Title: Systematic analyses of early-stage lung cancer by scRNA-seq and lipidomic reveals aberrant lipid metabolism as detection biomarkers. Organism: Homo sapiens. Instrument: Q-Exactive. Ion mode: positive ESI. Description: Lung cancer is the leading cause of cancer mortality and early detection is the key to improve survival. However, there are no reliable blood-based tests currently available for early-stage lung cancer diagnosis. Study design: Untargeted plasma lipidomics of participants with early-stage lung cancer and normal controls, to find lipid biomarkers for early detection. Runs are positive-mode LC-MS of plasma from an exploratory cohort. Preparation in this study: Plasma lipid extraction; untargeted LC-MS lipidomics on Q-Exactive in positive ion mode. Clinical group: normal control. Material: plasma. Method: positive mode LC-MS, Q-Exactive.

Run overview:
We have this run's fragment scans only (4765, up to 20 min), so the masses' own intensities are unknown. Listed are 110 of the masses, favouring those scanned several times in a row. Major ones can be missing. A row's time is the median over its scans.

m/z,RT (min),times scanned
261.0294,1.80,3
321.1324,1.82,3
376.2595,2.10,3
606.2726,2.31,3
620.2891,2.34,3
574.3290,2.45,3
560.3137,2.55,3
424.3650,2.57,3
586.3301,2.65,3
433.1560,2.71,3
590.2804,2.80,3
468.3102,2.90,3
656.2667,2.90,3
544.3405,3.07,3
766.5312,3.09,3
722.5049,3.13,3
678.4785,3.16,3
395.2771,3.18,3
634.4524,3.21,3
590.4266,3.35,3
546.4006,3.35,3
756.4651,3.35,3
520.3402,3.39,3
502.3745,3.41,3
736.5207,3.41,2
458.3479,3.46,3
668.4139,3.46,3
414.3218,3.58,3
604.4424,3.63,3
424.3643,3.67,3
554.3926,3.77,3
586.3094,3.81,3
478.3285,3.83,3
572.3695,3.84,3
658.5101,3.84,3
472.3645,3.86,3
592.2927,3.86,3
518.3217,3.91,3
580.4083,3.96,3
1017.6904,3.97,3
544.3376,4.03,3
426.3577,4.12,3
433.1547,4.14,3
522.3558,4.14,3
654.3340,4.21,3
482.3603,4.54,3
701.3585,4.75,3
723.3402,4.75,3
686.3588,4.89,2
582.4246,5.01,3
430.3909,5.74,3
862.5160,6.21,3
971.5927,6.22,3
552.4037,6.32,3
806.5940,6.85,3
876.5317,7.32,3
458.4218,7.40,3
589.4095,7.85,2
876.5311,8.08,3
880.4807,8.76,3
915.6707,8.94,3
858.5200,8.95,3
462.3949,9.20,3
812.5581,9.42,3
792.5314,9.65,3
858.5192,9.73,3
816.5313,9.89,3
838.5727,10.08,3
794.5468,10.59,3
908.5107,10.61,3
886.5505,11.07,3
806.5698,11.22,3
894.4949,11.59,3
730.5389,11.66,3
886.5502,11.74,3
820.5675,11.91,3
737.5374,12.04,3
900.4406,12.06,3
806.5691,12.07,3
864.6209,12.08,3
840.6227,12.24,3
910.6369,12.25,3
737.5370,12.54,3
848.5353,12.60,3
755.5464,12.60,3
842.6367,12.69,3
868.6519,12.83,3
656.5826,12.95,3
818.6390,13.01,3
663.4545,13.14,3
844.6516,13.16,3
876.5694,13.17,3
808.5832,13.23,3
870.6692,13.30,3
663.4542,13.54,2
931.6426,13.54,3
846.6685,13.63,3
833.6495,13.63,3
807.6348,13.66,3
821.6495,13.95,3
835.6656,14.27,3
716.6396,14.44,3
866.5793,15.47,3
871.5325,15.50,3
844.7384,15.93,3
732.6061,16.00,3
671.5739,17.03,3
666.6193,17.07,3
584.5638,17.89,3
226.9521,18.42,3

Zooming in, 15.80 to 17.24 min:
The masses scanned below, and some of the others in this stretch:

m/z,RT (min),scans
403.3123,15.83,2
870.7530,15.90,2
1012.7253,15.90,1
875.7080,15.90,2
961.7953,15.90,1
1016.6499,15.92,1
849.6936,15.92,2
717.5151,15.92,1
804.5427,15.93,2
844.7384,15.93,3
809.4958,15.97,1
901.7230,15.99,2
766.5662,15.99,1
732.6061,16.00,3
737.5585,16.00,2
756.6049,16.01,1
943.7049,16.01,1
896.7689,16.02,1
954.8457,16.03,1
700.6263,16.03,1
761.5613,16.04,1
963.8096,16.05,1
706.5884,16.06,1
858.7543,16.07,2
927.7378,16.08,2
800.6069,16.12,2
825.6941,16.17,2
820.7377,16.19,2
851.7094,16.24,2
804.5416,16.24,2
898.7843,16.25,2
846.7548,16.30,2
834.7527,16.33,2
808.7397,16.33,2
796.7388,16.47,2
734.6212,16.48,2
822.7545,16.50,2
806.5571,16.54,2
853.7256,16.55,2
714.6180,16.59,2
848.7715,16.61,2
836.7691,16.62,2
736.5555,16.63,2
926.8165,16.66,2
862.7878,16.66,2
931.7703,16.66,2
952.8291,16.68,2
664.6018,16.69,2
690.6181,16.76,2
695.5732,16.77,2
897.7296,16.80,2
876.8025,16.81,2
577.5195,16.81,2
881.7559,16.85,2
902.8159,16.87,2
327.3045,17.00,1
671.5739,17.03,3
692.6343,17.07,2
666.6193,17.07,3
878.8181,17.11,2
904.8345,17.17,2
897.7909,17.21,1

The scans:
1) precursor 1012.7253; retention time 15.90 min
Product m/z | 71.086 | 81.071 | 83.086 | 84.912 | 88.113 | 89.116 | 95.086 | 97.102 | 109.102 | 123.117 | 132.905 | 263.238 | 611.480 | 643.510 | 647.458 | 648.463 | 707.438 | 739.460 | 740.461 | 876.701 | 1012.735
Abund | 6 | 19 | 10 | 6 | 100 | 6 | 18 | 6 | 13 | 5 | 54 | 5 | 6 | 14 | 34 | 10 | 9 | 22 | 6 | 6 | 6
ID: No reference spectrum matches. No confident formula. Small ions: 109.102 C8H13+, 97.102 C7H13+, 95.086 C7H11+, 88.113 C5H14N+, 83.086 C6H11+, 81.071 C6H9+, 71.086 C5H11+.

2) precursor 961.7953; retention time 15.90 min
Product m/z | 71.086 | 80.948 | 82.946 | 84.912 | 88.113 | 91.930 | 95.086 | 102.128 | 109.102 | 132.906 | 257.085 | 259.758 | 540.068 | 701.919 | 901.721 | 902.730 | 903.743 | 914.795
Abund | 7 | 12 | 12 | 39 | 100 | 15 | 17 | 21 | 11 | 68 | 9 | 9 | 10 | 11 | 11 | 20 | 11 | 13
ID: Tentatively the lipid PS O-48:1 (C54H106NO9P, [M+NH4]+). (p = 0.67).
Peak assignments:
71.086: C5H11+
88.113: C5H14N+
95.086: C7H11+
102.128: C6H16N+
109.102: C8H13+
902.730: C51H101NO9P+ loss of C3H9N
903.743: C52H104O9P+ loss of C2H6N2

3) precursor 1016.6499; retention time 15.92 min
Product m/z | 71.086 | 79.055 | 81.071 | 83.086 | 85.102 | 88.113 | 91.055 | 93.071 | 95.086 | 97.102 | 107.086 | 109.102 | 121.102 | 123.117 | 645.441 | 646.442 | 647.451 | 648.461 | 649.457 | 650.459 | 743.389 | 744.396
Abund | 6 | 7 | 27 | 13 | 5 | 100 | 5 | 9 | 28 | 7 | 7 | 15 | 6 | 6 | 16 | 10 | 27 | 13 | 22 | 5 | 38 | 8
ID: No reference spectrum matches. No confident formula. Small ions: 121.102 C9H13+, 109.102 C8H13+, 107.086 C8H11+, 97.102 C7H13+, 95.086 C7H11+, 93.071 C7H9+, 91.055 C7H7+, 88.113 C5H14N+, 85.102 C6H13+, 83.086 C6H11+, 81.071 C6H9+, 79.055 C6H7+, 71.086 C5H11+.

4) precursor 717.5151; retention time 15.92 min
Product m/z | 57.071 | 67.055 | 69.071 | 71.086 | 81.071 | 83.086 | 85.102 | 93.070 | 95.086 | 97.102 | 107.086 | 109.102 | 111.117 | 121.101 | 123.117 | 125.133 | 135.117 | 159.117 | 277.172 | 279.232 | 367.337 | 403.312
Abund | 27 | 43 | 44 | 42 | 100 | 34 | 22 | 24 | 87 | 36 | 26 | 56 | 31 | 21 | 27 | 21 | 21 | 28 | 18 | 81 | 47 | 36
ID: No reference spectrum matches. Formula candidates: C39H73O11+, score 0.13. Small ions: 125.133 C9H17+, 123.117 C9H15+, 111.117 C8H15+, 109.102 C8H13+, 107.086 C8H11+, 97.102 C7H13+, 95.086 C7H11+, 93.070 C7H9+, 85.102 C6H13+, 83.086 C6H11+, 81.071 C6H9+, 71.086 C5H11+, 69.071 C5H9+, 67.055 C5H7+, 57.071 C4H9+.

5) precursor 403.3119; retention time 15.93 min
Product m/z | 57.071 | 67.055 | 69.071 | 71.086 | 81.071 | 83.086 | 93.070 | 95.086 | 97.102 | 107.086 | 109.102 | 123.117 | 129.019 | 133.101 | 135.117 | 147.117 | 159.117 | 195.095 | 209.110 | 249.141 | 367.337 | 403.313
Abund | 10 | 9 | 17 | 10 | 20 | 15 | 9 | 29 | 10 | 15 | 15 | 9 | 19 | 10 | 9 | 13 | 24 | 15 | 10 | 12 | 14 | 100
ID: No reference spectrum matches. Formula candidates: C28H39N2+, score 0.31. Precursor loses HCl to 367.337. Small ions: 109.102 C8H13+, 107.086 C8H11+, 97.102 C7H13+, 95.086 C7H11+, 93.070 C7H9+, 83.086 C6H11+, 81.071 C6H9+, 71.086 C5H11+, 69.071 C5H9+, 67.055 C5H7+, 57.071 C4H9+.

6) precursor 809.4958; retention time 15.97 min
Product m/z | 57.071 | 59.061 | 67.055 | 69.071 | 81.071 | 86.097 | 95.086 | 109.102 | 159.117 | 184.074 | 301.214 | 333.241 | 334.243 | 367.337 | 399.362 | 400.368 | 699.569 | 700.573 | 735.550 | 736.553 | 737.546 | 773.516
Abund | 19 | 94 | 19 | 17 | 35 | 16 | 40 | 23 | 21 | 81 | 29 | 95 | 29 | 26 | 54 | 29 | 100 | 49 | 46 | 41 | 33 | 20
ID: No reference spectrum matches. No confident formula. Small ions: 109.102 C8H13+, 95.086 C7H11+, 86.097 C5H12N+, 81.071 C6H9+, 69.071 C5H9+, 67.055 C5H7+, 59.061 C2H7N2+, 57.071 C4H9+.

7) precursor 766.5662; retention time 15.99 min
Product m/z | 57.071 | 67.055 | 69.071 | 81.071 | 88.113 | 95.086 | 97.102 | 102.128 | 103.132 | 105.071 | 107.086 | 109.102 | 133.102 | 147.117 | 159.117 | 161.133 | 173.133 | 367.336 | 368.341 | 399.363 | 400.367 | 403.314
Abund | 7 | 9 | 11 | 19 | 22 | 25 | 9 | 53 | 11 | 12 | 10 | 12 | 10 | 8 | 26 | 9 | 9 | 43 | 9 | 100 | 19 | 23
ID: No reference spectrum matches. No confident formula. Small ions: 147.117 C11H15+, 109.102 C8H13+, 107.086 C8H11+, 105.071 C8H9+, 102.128 C6H16N+, 97.102 C7H13+, 95.086 C7H11+, 88.113 C5H14N+, 81.071 C6H9+, 69.071 C5H9+, 67.055 C5H7+, 57.071 C4H9+.

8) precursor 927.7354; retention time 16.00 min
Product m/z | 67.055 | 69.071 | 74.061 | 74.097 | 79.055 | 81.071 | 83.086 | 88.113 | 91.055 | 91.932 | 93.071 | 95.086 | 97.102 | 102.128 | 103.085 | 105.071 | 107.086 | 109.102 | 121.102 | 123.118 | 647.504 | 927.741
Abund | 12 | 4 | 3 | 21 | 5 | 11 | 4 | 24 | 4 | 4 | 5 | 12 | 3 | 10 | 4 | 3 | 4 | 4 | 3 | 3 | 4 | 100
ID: Tentative composition C59H100NaO6+. (p = 0.76).
Peak assignments:
67.055: C5H7+
69.071: C5H9+
79.055: C6H7+
81.071: C6H9+
83.086: C6H11+
91.055: C7H7+
93.071: C7H9+
95.086: C7H11+
97.102: C7H13+
105.071: C8H9+
107.086: C8H11+
109.102: C8H13+
121.102: C9H13+
123.118: C9H15+
927.741: C59H100NaO6+ precursor

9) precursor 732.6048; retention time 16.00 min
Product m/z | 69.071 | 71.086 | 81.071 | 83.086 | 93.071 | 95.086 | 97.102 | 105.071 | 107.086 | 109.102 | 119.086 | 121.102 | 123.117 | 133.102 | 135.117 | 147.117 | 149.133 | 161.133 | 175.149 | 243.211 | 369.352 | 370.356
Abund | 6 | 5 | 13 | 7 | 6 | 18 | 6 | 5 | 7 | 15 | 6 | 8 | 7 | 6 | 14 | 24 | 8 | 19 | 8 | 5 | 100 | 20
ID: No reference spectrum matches. No confident formula. Small ions: 123.117 C9H15+, 121.102 C9H13+, 119.086 C9H11+, 109.102 C8H13+, 107.086 C8H11+, 105.071 C8H9+, 97.102 C7H13+, 95.086 C7H11+, 93.071 C7H9+, 83.086 C6H11+, 81.071 C6H9+, 71.086 C5H11+, 69.071 C5H9+.

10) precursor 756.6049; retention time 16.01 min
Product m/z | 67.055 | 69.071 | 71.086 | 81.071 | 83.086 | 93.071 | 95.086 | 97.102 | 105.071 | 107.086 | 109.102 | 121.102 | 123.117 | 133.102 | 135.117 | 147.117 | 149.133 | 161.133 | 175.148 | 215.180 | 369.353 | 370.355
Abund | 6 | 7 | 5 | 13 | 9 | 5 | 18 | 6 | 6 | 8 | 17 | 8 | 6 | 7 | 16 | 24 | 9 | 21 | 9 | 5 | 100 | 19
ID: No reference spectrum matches. No confident formula. Small ions: 149.133 C11H17+, 135.117 C10H15+, 123.117 C9H15+, 121.102 C9H13+, 109.102 C8H13+, 107.086 C8H11+, 105.071 C8H9+, 97.102 C7H13+, 95.086 C7H11+, 93.071 C7H9+, 83.086 C6H11+, 81.071 C6H9+, 71.086 C5H11+, 69.071 C5H9+, 67.055 C5H7+.

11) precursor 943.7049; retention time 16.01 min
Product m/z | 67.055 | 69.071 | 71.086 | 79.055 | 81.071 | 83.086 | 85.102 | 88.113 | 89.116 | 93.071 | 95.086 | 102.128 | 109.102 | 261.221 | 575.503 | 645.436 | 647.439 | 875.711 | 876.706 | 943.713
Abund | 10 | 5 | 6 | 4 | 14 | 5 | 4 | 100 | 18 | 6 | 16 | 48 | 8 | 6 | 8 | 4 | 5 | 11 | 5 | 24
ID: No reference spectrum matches. No confident formula. Small ions: 109.102 C8H13+, 102.128 C6H16N+, 95.086 C7H11+, 93.071 C7H9+, 88.113 C5H14N+, 83.086 C6H11+, 81.071 C6H9+, 71.086 C5H11+, 67.055 C5H7+.

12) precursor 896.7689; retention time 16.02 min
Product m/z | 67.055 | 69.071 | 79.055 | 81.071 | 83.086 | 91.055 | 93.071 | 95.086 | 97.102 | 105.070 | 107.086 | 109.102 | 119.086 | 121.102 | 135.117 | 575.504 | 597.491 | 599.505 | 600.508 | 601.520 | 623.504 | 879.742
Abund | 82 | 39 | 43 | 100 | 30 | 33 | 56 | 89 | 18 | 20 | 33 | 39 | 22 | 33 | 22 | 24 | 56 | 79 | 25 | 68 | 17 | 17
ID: triacylglycerol; TG 54:6; C57H98O6; [M+NH4]+. Only the total of carbons and double bonds is known.
Peak assignments:
67.055: C5H7+
69.071: C5H9+
79.055: C6H7+
81.071: C6H9+
83.086: C6H11+
91.055: C7H7+
93.071: C7H9+
95.086: C7H11+
97.102: C7H13+
105.070: C8H9+
107.086: C8H11+
109.102: C8H13+
119.086: C9H11+
121.102: C9H13+
135.117: C10H15+
575.504: C37H67O4+
597.491: C39H65O4+
599.505: C39H67O4+
601.520: C39H69O4+
623.504: C41H67O4+
879.742: C57H99O6+ loss of NH3

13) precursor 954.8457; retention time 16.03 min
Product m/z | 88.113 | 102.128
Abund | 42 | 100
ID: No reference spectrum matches. No confident formula. Small ions: 102.128 C6H16N+, 88.113 C5H14N+.

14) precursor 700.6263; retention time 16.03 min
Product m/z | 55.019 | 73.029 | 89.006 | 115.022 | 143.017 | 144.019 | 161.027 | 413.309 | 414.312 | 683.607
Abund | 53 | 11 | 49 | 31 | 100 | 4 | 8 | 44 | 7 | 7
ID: Tentative composition C42H86NO4S+. (p = 0.58).
Peak assignments:
55.019: C3H3O+
73.029: C3H5O2+
89.006: C3H5OS+
115.022: C5H7OS+
143.017: C6H7O2S+
161.027: C6H9O3S+
683.607: C42H83O4S+ loss of NH3
Structure candidates for C42H82O4S [M+NH4]+, most likely first:
0.20 CC(C)CCCCCCCCCCCCCCCOC(=O)CCSCCC(=O)OCCCCCCCCCCCCCCCC(C)C
0.11 octadecyl 3-(3-octadecoxy-3-oxopropyl)sulfanylpropanoate, CCCCCCCCCCCCCCCCCCOC(=O)CCSCCC(=O)OCCCCCCCCCCCCCCCCCC
0.07 CCCCCCCCC(CCCCCCCC)COC(=O)CCSCCC(=O)OCC(CCCCCCCC)CCCCCCCC
0.62 none of these

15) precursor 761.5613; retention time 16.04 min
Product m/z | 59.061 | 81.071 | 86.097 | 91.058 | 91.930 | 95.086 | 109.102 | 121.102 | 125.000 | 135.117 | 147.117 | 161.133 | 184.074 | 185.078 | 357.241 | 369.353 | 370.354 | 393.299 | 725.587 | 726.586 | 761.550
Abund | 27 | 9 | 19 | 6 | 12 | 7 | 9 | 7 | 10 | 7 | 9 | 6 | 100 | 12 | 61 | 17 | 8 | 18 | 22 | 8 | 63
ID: Tentatively the lipid SM 39:7;O2 (C44H77N2O6P, [M+H]+). (p = 0.52).
Peak assignments:
59.061: C2H7N2+
81.071: C6H9+
86.097: C5H12N+
95.086: C7H11+
109.102: C8H13+
121.102: C9H13+
125.000: C2H6O4P+
135.117: C10H15+
147.117: C11H15+
161.133: C12H17+
184.074: C5H15NO4P+

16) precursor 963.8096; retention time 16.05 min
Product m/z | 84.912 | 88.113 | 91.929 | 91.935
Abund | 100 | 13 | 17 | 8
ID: Tentative composition C61H107N2O6+. Another ion of the same compound would help confirm this. Some main peaks are unassigned, so the spectrum may be mixed.

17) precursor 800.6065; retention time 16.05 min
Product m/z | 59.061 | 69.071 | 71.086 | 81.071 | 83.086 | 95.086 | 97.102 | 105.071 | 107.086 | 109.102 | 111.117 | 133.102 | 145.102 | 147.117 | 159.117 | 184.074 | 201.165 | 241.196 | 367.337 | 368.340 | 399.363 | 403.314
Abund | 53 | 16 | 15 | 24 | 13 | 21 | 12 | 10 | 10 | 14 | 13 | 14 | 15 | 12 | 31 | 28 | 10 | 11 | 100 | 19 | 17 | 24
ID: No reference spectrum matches. No confident formula. Small ions: 133.102 C10H13+, 111.117 C8H15+, 109.102 C8H13+, 107.086 C8H11+, 105.071 C8H9+, 97.102 C7H13+, 95.086 C7H11+, 83.086 C6H11+, 81.071 C6H9+, 71.086 C5H11+, 69.071 C5H9+, 59.061 C2H7N2+.

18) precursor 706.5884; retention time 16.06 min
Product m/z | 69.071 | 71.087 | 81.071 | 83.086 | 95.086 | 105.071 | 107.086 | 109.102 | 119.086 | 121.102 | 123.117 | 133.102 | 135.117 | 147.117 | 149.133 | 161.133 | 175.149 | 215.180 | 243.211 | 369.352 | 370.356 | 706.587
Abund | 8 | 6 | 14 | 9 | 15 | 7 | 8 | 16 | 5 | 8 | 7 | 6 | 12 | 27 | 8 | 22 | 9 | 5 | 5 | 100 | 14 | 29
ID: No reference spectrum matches. Formula candidates: C39H80NO9+, score 0.10. Small ions: 149.133 C11H17+, 135.117 C10H15+, 133.102 C10H13+, 123.117 C9H15+, 119.086 C9H11+, 109.102 C8H13+, 107.086 C8H11+, 105.071 C8H9+, 95.086 C7H11+, 83.086 C6H11+, 81.071 C6H9+, 71.087 C5H11+, 69.071 C5H9+.

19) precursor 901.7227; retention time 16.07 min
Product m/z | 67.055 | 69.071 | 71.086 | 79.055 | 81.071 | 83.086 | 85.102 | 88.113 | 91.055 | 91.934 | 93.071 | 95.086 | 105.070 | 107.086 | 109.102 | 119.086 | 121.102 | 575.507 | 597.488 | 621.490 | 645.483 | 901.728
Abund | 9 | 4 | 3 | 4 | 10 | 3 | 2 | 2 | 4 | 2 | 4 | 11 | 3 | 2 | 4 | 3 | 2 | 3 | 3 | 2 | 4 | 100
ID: Elutes with scan 12, and the two masses fit one molecule, C57H98O6, as [M+NH4]+ there and [M+Na]+ here. The ion is then C57H98NaO6+.
Peak assignments:
67.055: C5H7+
69.071: C5H9+
71.086: C5H11+
79.055: C6H7+
81.071: C6H9+
83.086: C6H11+
85.102: C6H13+
91.055: C7H7+
93.071: C7H9+
95.086: C7H11+
105.070: C8H9+
107.086: C8H11+
109.102: C8H13+
119.086: C9H11+
121.102: C9H13+
901.728: C57H98NaO6+ precursor

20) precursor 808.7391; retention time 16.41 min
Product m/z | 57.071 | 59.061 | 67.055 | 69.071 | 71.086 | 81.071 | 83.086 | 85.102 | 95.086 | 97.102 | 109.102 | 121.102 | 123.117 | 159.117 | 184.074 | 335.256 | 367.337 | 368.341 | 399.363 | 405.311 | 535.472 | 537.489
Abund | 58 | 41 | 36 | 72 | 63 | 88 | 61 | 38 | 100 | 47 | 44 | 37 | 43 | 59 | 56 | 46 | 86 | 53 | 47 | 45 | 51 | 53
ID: Level 4: C50H98NO6+.
Peak assignments:
57.071: C4H9+
67.055: C5H7+
69.071: C5H9+
71.086: C5H11+
81.071: C6H9+
83.086: C6H11+
85.102: C6H13+
95.086: C7H11+
97.102: C7H13+
109.102: C8H13+
121.102: C9H13+
123.117: C9H15+
159.117: C12H15+
367.337: C27H43+
399.363: C28H47O+
535.472: C34H63O4+
537.489: C34H65O4+

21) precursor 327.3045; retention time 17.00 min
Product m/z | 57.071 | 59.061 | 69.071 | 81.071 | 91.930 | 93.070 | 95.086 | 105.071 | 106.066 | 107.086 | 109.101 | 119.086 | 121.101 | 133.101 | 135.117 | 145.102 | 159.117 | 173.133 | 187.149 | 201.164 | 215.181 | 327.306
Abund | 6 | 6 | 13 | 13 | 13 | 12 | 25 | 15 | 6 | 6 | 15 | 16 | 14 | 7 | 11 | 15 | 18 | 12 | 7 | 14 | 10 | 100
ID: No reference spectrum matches. Formula candidates: C24H39+, score 0.70. Under C24H39+: assigned ions: 215.181 C16H23+, 201.164 C15H21+, 187.149 C14H19+, 173.133 C13H17+, 159.117 C12H15+, 145.102 C11H13+, 135.117 C10H15+, 133.101 C10H13+, 121.101 C9H13+, 119.086 C9H11+, 109.101 C8H13+, 107.086 C8H11+, 105.071 C8H9+, 95.086 C7H11+, 93.070 C7H9+, 81.071 C6H9+, 69.071 C5H9+, 57.071 C4H9+.

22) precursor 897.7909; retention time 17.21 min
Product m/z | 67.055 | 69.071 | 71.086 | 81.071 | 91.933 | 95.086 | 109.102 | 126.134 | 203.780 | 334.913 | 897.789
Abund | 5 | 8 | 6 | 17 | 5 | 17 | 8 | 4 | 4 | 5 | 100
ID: Tentative composition C56H106NaO6+.
Peak assignments:
67.055: C5H7+
69.071: C5H9+
71.086: C5H11+
81.071: C6H9+
95.086: C7H11+
109.102: C8H13+
897.789: C56H106NaO6+ precursor

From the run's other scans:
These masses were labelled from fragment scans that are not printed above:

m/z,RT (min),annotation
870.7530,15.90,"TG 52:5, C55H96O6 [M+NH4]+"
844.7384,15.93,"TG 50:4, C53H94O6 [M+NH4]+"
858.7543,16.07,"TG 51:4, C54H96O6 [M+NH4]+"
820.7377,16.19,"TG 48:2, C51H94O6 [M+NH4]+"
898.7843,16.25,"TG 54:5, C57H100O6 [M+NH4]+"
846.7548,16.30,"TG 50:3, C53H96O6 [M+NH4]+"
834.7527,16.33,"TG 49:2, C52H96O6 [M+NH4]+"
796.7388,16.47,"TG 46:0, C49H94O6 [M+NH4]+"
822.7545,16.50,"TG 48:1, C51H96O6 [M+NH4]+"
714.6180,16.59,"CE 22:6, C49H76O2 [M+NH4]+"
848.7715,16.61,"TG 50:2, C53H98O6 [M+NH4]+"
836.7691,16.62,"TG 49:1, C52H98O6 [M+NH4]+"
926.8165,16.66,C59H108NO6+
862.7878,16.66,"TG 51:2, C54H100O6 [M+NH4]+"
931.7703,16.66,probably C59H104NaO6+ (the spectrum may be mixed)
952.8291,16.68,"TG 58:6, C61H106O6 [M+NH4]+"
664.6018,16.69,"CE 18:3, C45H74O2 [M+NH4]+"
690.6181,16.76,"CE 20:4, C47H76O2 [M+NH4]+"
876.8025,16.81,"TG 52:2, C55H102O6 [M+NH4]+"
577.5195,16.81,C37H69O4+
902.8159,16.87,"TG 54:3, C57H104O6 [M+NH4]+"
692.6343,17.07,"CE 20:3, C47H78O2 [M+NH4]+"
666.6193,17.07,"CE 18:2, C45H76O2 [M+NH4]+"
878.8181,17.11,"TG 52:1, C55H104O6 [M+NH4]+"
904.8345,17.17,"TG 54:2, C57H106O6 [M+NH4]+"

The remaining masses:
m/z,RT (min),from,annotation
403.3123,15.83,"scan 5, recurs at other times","unknown (perhaps background, or a peak's tail)"
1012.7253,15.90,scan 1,unknown
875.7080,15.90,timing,probably [M+Na]+ of the molecule that gives 870.7530 (TG 52:5)
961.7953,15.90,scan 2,"tentatively PS O-48:1, C54H106NO9P [M+NH4]+"
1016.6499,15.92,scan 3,unknown
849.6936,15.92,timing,probably [M+Na]+ of the molecule that gives 844.7384 (TG 50:4)
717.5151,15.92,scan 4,unknown
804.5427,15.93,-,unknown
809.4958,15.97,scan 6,unknown
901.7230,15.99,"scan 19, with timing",probably [M+Na]+ of the molecule that gives 896.7689 (TG 54:6)
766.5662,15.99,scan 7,unknown
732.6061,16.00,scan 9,unknown
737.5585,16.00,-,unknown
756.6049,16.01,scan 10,unknown
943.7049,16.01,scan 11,unknown
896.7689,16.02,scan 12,"TG 54:6, C57H98O6 [M+NH4]+"
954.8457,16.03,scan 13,unknown
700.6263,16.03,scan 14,tentatively C42H86NO4S+
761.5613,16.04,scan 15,"tentatively SM 39:7;O2, C44H77N2O6P [M+H]+"
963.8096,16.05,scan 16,tentatively C61H107N2O6+ (the spectrum may be mixed)
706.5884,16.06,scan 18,unknown
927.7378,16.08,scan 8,tentatively C59H100NaO6+
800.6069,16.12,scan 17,unknown
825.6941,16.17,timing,probably [M+Na]+ of the molecule that gives 820.7377 (TG 48:2)
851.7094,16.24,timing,probably [M+Na]+ of the molecule that gives 846.7548 (TG 50:3)
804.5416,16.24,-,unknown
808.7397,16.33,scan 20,C50H98NO6+
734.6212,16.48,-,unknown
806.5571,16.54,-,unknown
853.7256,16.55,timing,probably [M+Na]+ of the molecule that gives 848.7715 (TG 50:2)
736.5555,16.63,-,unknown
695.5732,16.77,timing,probably [M+Na]+ of the molecule that gives 690.6181 (CE 20:4)
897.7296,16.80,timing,probably [M+K]+ of the molecule that gives 876.8025 (TG 52:2)
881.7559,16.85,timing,probably [M+Na]+ of the molecule that gives 876.8025 (TG 52:2)
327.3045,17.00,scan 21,unknown
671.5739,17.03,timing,probably [M+Na]+ of the molecule that gives 666.6193 (CE 18:2)
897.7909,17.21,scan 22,tentatively C56H106NaO6+

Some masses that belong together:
- At 15.90 min, 2 masses probably come from one molecule, TG 52:5 (C55H96O6): 870.7530 [M+NH4]+ and 875.7080 [M+Na]+.
- At 15.93 min, 2 masses probably come from one molecule, TG 50:4 (C53H94O6): 844.7384 [M+NH4]+ and 849.6936 [M+Na]+.
- At 16.02 min, 2 masses probably come from one molecule, TG 54:6 (C57H98O6): 896.7689 [M+NH4]+ and 901.7230 [M+Na]+.
- At 16.19 min, 2 masses probably come from one molecule, TG 48:2 (C51H94O6): 820.7377 [M+NH4]+ and 825.6941 [M+Na]+.
- At 16.30 min, 2 masses probably come from one molecule, TG 50:3 (C53H96O6): 846.7548 [M+NH4]+ and 851.7094 [M+Na]+.
- At 16.61 min, 2 masses probably come from one molecule, TG 50:2 (C53H98O6): 848.7715 [M+NH4]+ and 853.7256 [M+Na]+.
- At 16.76 min, 2 masses probably come from one molecule, CE 20:4 (C47H76O2): 690.6181 [M+NH4]+ and 695.5732 [M+Na]+.
- At 16.81 min, 3 masses probably come from one molecule, TG 52:2 (C55H102O6): 876.8025 [M+NH4]+, 881.7559 [M+Na]+ and 897.7296 [M+K]+.
- At 17.07 min, 2 masses probably come from one molecule, CE 18:2 (C45H76O2): 666.6193 [M+NH4]+ and 671.5739 [M+Na]+.